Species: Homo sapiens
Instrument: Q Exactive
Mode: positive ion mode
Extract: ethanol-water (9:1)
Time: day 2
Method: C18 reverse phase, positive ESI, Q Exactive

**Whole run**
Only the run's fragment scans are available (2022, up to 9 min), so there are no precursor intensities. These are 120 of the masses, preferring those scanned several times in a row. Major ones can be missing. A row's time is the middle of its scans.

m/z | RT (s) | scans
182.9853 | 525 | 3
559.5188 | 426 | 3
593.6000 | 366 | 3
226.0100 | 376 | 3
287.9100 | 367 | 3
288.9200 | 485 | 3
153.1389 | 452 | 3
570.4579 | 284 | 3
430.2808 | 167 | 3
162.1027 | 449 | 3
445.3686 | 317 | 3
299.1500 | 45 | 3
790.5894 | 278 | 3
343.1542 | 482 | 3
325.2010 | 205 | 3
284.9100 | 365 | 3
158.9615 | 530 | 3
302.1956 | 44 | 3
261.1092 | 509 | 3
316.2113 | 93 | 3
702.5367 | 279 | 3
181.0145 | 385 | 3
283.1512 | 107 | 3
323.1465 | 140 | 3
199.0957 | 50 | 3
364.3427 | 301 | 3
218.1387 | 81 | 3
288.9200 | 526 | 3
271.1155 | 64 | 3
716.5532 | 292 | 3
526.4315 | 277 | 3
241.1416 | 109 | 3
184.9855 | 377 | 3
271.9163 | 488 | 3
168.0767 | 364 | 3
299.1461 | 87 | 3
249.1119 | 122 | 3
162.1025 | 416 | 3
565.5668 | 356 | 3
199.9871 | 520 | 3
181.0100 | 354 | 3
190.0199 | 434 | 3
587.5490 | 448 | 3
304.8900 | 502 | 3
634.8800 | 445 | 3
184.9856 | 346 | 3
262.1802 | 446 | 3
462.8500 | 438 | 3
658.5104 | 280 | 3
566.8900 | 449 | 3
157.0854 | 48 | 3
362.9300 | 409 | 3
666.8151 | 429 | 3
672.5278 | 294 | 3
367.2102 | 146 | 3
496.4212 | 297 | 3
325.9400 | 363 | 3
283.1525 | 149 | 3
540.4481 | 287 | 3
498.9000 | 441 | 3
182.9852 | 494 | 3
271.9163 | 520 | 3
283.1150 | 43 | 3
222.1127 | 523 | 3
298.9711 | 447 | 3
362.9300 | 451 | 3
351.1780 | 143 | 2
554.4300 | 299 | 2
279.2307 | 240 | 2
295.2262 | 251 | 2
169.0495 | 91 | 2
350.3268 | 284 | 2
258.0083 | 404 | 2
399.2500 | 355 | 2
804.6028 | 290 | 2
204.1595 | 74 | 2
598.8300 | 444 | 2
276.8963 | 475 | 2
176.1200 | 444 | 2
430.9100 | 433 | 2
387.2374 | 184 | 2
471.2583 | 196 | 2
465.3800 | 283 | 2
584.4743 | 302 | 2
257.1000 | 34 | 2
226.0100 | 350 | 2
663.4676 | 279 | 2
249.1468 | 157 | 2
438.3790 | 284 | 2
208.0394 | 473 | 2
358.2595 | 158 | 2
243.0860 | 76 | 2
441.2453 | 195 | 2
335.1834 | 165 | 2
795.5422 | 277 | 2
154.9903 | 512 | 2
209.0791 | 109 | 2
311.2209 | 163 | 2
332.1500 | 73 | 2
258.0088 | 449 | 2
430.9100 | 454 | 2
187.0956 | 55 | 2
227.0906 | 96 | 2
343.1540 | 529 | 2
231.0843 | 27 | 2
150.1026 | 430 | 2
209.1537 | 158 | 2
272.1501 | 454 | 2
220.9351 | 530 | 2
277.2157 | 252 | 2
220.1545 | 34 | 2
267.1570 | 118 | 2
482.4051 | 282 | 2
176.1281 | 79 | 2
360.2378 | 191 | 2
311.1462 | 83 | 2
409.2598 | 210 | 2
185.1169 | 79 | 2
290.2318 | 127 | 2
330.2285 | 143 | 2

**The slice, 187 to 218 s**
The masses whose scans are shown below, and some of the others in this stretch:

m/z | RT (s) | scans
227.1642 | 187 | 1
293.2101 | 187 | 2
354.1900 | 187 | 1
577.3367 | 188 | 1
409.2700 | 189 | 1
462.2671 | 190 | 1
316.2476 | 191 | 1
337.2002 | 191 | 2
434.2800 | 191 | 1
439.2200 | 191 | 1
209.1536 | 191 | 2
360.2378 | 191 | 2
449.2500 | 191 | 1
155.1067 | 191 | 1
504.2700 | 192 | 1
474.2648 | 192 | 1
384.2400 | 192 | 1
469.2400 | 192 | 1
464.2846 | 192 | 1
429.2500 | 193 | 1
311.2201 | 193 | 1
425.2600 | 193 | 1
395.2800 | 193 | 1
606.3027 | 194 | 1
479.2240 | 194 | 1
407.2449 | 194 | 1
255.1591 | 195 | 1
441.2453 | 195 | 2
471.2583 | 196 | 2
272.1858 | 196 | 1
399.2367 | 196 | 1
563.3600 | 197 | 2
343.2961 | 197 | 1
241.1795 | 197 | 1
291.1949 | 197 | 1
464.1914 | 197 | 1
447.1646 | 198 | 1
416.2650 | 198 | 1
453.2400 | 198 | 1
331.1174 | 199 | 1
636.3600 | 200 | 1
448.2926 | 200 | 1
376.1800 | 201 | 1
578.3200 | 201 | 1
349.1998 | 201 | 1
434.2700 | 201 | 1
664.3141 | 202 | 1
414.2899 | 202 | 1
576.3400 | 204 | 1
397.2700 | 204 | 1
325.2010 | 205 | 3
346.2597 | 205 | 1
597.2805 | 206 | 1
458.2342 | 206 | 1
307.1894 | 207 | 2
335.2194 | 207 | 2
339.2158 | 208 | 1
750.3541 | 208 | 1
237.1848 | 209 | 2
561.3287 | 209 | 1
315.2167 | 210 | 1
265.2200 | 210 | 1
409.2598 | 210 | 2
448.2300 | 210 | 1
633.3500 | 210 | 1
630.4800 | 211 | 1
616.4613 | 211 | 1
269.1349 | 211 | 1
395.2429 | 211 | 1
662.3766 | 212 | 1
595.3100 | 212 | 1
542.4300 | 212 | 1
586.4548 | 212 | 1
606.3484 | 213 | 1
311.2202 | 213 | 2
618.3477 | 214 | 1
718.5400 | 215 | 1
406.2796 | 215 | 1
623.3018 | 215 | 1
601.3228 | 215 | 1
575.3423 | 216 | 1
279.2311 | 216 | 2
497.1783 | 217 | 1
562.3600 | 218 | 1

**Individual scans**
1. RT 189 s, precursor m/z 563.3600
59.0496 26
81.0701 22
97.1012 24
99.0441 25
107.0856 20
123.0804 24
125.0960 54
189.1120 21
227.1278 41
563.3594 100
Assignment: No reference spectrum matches. Candidate ion formulas, none certain: C32H51O8+, score 0.23. Low-mass fragments fit 107.0856 C8H11+, 97.1012 C7H13+, 81.0701 C6H9+, 59.0496 C3H7O+.

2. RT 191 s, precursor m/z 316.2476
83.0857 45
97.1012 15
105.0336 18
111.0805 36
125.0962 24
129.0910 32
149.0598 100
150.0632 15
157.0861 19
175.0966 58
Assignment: Best ion formula, uncertain: C17H34NO4+. A better scan would help confirm this.

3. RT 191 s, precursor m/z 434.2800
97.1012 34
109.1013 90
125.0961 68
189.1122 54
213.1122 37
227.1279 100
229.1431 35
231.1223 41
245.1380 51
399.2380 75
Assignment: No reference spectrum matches. No confident formula. Low-mass fragments fit 109.1013 C8H13+, 97.1012 C7H13+.

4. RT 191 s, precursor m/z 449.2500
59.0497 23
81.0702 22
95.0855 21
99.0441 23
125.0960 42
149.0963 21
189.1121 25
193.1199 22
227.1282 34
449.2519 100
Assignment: Likely formula C23H38O7 ([M+Na]+, ion C23H38NaO7+). A better scan would help confirm this.

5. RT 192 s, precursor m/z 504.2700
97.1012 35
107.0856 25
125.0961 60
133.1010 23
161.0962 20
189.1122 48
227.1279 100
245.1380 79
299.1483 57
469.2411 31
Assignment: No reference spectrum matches. Candidate ion formulas, none certain: C26H38N3O7+, score 0.16. Low-mass fragments fit 133.1010 C10H13+, 107.0856 C8H11+, 97.1012 C7H13+.

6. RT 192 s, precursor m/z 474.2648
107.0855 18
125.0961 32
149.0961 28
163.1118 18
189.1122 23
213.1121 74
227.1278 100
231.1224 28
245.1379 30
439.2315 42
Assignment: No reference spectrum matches. No confident formula. Low-mass fragments fit 107.0855 C8H11+.

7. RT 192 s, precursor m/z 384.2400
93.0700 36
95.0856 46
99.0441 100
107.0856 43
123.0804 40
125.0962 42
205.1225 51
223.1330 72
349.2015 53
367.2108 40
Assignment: Peaks explained: 223.1330 C13H19O3+, 99.0441 C5H7O2+. Likely formula C20H30O6 ([M+NH4]+, ion C20H34NO6+).

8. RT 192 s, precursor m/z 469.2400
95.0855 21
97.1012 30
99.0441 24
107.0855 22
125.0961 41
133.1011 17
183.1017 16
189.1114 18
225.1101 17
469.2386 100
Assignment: Likely formula C22H38O9 ([M+Na]+, ion C22H38NaO9+). A better scan would help confirm this.

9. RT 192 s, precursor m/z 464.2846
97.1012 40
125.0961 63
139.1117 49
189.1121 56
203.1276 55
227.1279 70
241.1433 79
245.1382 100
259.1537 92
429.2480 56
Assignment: Appears at about the same time as scan 8, and together they fit one molecule, C22H38O9, as [M+Na]+ there and [M+NH4]+ here. The ion is then C22H42NO9+.

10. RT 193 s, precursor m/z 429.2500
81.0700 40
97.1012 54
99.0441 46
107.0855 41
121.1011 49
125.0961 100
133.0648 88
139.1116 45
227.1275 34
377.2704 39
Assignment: Fragments: 133.0648 C9H9O+, 125.0961 C8H13O+, 121.1011 C9H13+, 97.1012 C7H13+. Ion formula C22H37O8+; adduct and structure open.

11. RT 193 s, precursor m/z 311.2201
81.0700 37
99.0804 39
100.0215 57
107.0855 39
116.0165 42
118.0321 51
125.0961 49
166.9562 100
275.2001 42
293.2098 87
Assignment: Ion formula C18H31O4+; adduct and structure open. A better scan would help confirm this.

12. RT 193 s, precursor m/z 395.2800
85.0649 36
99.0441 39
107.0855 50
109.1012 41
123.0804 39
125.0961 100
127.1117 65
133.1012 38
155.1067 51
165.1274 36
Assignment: Ion formula C23H39O5+; adduct and structure open.

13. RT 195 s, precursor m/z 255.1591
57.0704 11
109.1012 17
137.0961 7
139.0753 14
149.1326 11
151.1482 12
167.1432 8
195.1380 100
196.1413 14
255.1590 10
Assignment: Ion formula C14H23O4+; adduct and structure open.

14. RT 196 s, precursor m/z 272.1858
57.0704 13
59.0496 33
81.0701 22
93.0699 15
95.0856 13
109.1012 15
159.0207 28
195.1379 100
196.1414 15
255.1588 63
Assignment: Fragment formulas: 255.1588 C14H23O4+, 195.1379 C12H19O2+. Ion formula C14H26NO4+; adduct and structure open.

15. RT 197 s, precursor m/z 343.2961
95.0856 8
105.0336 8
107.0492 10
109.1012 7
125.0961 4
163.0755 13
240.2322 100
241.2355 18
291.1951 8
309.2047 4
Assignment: Ion formula C19H39N2O3+; adduct and structure open.

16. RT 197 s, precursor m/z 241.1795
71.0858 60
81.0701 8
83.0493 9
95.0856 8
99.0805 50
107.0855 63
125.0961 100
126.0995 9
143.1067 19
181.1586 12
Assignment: Likely formula C14H24O3 ([M+H]+, ion C14H25O3+).

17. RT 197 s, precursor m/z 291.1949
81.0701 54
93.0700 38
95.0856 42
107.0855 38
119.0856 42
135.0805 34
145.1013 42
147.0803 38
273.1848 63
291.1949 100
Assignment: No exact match. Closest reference: FA 18:3;O2 ([M+H-H2O]+ 293.2111), shifted by -2.0157 (-H2). (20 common, 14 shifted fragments) That gives C18H27O3+. The scaffold is a hypothesis.

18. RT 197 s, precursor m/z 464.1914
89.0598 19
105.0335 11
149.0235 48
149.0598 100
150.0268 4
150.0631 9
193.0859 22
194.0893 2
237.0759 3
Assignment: Peaks explained: 193.0859 C11H13O3+, 149.0598 C9H9O2+, 149.0235 C8H5O3+, 105.0335 C7H5O+, 89.0598 C4H9O2+. Likely formula C23H26O9 ([M+NH4]+, ion C23H30NO9+).
Structure candidates for C23H26O9 [M+NH4]+, most likely first: O=C(OCCOCCOC(=O)c1ccccc1C(=O)OCCOCCO)c1ccccc1 (in silico) (23%); something else (77%)

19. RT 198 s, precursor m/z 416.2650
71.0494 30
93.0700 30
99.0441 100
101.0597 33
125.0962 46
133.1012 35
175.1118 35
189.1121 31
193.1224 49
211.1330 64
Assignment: Fragment formulas: 211.1330 C12H19O3+, 99.0441 C5H7O2+. Likely formula C21H34O7 ([M+NH4]+, ion C21H38NO7+).

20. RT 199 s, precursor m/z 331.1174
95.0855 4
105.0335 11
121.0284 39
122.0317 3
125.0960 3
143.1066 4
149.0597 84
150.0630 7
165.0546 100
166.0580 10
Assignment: Assigned product ions: 165.0546 C9H9O3+, 149.0597 C9H9O2+. Likely formula C18H18O6 ([M+H]+, ion C18H19O6+).
Structure candidates for C18H18O6 [M+H]+, most likely first: O=C(OCCOCCOC(=O)c1ccc(O)cc1)c1ccccc1 (in silico) (15%); O=C(OCCOCCOC(=O)c1ccccc1O)c1ccccc1 (in silico) (3%); something else (82%)

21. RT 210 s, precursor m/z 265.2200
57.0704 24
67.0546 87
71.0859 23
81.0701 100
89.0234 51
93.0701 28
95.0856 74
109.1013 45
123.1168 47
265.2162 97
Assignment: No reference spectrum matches. No confident formula. Low-mass fragments fit 57.0704 C4H9+.

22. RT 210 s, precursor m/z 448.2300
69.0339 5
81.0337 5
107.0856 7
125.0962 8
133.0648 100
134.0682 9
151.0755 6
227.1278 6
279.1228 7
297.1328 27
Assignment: Likely formula C24H30O7 ([M+NH4]+, ion C24H34NO7+).

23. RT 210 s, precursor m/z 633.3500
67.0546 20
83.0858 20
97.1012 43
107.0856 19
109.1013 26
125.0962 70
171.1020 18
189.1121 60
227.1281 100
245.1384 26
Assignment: Best ion formula, uncertain: C31H53O13+. Another ion of the same compound would help confirm this.

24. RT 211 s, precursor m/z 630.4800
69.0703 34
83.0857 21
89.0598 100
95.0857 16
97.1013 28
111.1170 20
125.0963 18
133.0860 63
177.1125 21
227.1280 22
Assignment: Likely formula C31H64O11 ([M+NH4]+, ion C31H68NO11+).
Structure candidates for C31H64O11 [M+NH4]+, most likely first: CCCCCCCCCCCC(O)COCCOCCOCCOCCOCCOCCOCCOCCOCCO (in silico) (7%); CCCCCCCCCCCOCCOCCOCCOCCOCCOCCOCCOCCOCCOCCO (3%); something else (90%)

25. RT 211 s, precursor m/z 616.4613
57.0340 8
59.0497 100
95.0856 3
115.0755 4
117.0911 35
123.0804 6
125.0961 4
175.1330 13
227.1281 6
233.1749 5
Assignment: Likely PPG (10), CC(O)COC(C)COC(C)COC(C)COC(C)COC(C)COC(C)COC(C)COC(C)COC(C)CO (C30H62O11, [M+NH4]+).
Structure candidates for C30H62O11 [M+NH4]+, most likely first: PPG (10), CC(O)COC(C)COC(C)COC(C)COC(C)COC(C)COC(C)COC(C)COC(C)COC(C)CO (79%); CC(O)COC(C)COC(C)COC(C)COC(C)COCC(C)OCC(C)OCC(C)OCC(C)OCC(C)O (6%); something else (15%)

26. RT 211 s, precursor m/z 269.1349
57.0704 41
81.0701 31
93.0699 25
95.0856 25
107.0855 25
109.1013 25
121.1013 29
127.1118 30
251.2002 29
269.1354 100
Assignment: Best ion formula, uncertain: C12H22NaO5+.

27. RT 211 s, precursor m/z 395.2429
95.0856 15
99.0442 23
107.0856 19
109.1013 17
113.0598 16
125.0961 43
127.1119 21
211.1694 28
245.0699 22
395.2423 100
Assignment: Best ion formula, uncertain: C22H35O6+. The call may need more than this one scan.

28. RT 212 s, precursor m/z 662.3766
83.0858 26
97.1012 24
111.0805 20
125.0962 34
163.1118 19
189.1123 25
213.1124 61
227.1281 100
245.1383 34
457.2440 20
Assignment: Peaks explained: 245.1383 C12H21O5+, 227.1281 C12H19O4+, 213.1124 C11H17O4+, 189.1123 C9H17O4+, 125.0962 C8H13O+, 83.0858 C6H11+. Best ion formula, uncertain: C32H56NO13+.

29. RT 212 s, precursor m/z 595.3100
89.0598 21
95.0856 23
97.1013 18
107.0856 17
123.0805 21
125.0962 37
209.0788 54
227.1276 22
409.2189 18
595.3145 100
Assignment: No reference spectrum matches. No confident formula. Low-mass fragments fit 107.0856 C8H11+, 97.1013 C7H13+, 95.0856 C7H11+, 89.0598 C4H9O2+. Commonly read as 89.0598 (polyethylene glycol unit), though other structures fit.

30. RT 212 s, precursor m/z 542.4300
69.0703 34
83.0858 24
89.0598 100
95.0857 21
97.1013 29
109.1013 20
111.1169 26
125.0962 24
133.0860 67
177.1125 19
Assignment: Assigned ions: 133.0860 C6H13O3+, 125.0962 C8H13O+, 111.1169 C8H15+, 97.1013 C7H13+, 89.0598 C4H9O2+, 69.0703 C5H9+. Likely formula C27H56O9 ([M+NH4]+, ion C27H60NO9+).
Structure candidates for C27H56O9 [M+NH4]+, most likely first: CCCCCCCCCCCC(O)COCCOCCOCCOCCOCCOCCOCCO (in silico) (9%); CCCCCCCCCCCCOCOCCOCCOCCOCCOCCOCCOCCO (5%); something else (86%)

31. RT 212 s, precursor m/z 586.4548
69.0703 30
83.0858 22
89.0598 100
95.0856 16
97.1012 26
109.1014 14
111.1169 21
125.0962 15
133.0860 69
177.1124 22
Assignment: Likely formula C29H60O10 ([M+NH4]+, ion C29H64NO10+).
Structure candidates for C29H60O10 [M+NH4]+, most likely first: CCCCCCCCCCCC(O)COCCOCCOCCOCCOCCOCCOCCOCCO (in silico) (11%); CCCCCCCCCCCOCCOCCOCCOCCOCCOCCOCCOCCOCCO (5%); something else (84%)

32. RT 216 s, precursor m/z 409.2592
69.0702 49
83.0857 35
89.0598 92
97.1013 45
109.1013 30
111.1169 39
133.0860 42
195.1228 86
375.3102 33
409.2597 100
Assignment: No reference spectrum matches. Candidate ion formulas, none certain: C23H37O6+, score 0.51. The first would be C23H36O6 as [M+H]+. Low-mass fragments fit 111.1169 C8H15+, 97.1013 C7H13+, 89.0598 C4H9O2+, 83.0857 C6H11+, 69.0702 C5H9+. Commonly read as 89.0598 (polyethylene glycol unit), though other structures fit.

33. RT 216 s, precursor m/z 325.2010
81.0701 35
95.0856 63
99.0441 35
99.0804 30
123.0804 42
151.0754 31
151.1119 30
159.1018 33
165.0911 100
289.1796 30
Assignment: Ion formula C18H29O5+; adduct and structure open. A better scan would help confirm this.

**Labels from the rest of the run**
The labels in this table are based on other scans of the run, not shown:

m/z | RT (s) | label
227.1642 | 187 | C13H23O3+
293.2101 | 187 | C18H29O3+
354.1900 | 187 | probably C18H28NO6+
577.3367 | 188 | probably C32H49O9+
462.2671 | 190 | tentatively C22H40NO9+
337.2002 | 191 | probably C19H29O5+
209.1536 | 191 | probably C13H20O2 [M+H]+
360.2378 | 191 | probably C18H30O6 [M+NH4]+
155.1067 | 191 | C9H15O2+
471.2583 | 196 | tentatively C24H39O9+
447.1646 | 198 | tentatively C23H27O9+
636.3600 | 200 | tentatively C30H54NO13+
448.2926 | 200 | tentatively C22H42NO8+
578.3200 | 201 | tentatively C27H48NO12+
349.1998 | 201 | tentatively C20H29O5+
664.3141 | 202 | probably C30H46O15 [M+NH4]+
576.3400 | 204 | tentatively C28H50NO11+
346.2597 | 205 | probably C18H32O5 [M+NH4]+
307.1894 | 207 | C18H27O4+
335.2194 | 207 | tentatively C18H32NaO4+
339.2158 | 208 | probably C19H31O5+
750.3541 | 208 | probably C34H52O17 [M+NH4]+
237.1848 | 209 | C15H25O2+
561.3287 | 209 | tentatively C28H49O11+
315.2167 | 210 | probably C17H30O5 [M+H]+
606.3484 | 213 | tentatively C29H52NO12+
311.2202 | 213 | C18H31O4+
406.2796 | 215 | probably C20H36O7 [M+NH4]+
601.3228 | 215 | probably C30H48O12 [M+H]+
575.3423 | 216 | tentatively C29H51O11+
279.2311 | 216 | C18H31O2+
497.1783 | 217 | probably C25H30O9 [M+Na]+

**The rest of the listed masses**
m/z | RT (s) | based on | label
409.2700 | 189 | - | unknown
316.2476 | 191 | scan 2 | tentatively C17H34NO4+
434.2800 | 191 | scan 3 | unknown
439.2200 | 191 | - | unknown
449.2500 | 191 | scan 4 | probably C23H38O7 [M+Na]+
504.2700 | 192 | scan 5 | unknown
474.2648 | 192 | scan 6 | unknown
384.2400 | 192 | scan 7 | probably C20H30O6 [M+NH4]+
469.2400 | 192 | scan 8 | probably C22H38O9 [M+Na]+
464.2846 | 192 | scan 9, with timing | probably [M+NH4]+ of the molecule that gives 469.2400 (C22H38O9)
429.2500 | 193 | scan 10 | C22H37O8+
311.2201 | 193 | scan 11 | probably C18H31O4+
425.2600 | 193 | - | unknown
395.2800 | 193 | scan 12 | C23H39O5+
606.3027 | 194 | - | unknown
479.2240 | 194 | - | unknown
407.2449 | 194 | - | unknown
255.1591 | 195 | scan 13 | C14H23O4+
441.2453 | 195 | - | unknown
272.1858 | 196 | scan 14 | C14H26NO4+
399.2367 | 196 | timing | probably [M+H]+ of the molecule that gives 416.2650 (C21H34O7)
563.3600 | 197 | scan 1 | unknown
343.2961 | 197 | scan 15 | C19H39N2O3+
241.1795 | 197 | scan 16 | probably C14H24O3 [M+H]+
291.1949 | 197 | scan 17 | C18H27O3+
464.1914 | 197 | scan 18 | probably C23H26O9 [M+NH4]+
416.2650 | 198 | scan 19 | probably C21H34O7 [M+NH4]+
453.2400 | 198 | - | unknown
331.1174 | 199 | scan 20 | probably C18H18O6 [M+H]+
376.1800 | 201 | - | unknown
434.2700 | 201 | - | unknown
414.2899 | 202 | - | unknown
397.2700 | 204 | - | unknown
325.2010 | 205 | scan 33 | probably C18H29O5+
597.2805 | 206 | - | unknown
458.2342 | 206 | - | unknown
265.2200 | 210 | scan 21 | unknown
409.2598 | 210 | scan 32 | unknown
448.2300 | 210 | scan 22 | probably C24H30O7 [M+NH4]+
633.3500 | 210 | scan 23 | tentatively C31H53O13+
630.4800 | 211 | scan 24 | probably C31H64O11 [M+NH4]+, in a PEG-type series, so probably a contaminant
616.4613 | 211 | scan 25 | likely PPG (10), C30H62O11 [M+NH4]+, usually a lab contaminant
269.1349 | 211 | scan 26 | tentatively C12H22NaO5+
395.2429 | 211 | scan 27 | tentatively C22H35O6+
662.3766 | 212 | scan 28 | tentatively C32H56NO13+
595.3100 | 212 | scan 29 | unknown
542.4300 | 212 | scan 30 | probably C27H56O9 [M+NH4]+, in a PEG-type series, so probably a contaminant
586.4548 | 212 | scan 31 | probably C29H60O10 [M+NH4]+, in a PEG-type series, so probably a contaminant
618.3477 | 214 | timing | probably [M+NH4]+ of the molecule that gives 601.3228 (C30H48O12)
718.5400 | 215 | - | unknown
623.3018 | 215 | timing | probably [M+Na]+ of the molecule that gives 601.3228 (C30H48O12)
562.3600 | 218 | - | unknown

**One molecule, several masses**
- At 192 s, 2 masses probably come from one molecule, C22H38O9: 469.2400 [M+Na]+ and 464.2846 [M+NH4]+.
- At 198 s, 2 masses probably come from one molecule, C21H34O7: 416.2650 [M+NH4]+ and 399.2367 [M+H]+.
- At 215 s, 3 masses probably come from one molecule, C30H48O12: 601.3228 [M+H]+, 623.3018 [M+Na]+ and 618.3477 [M+NH4]+.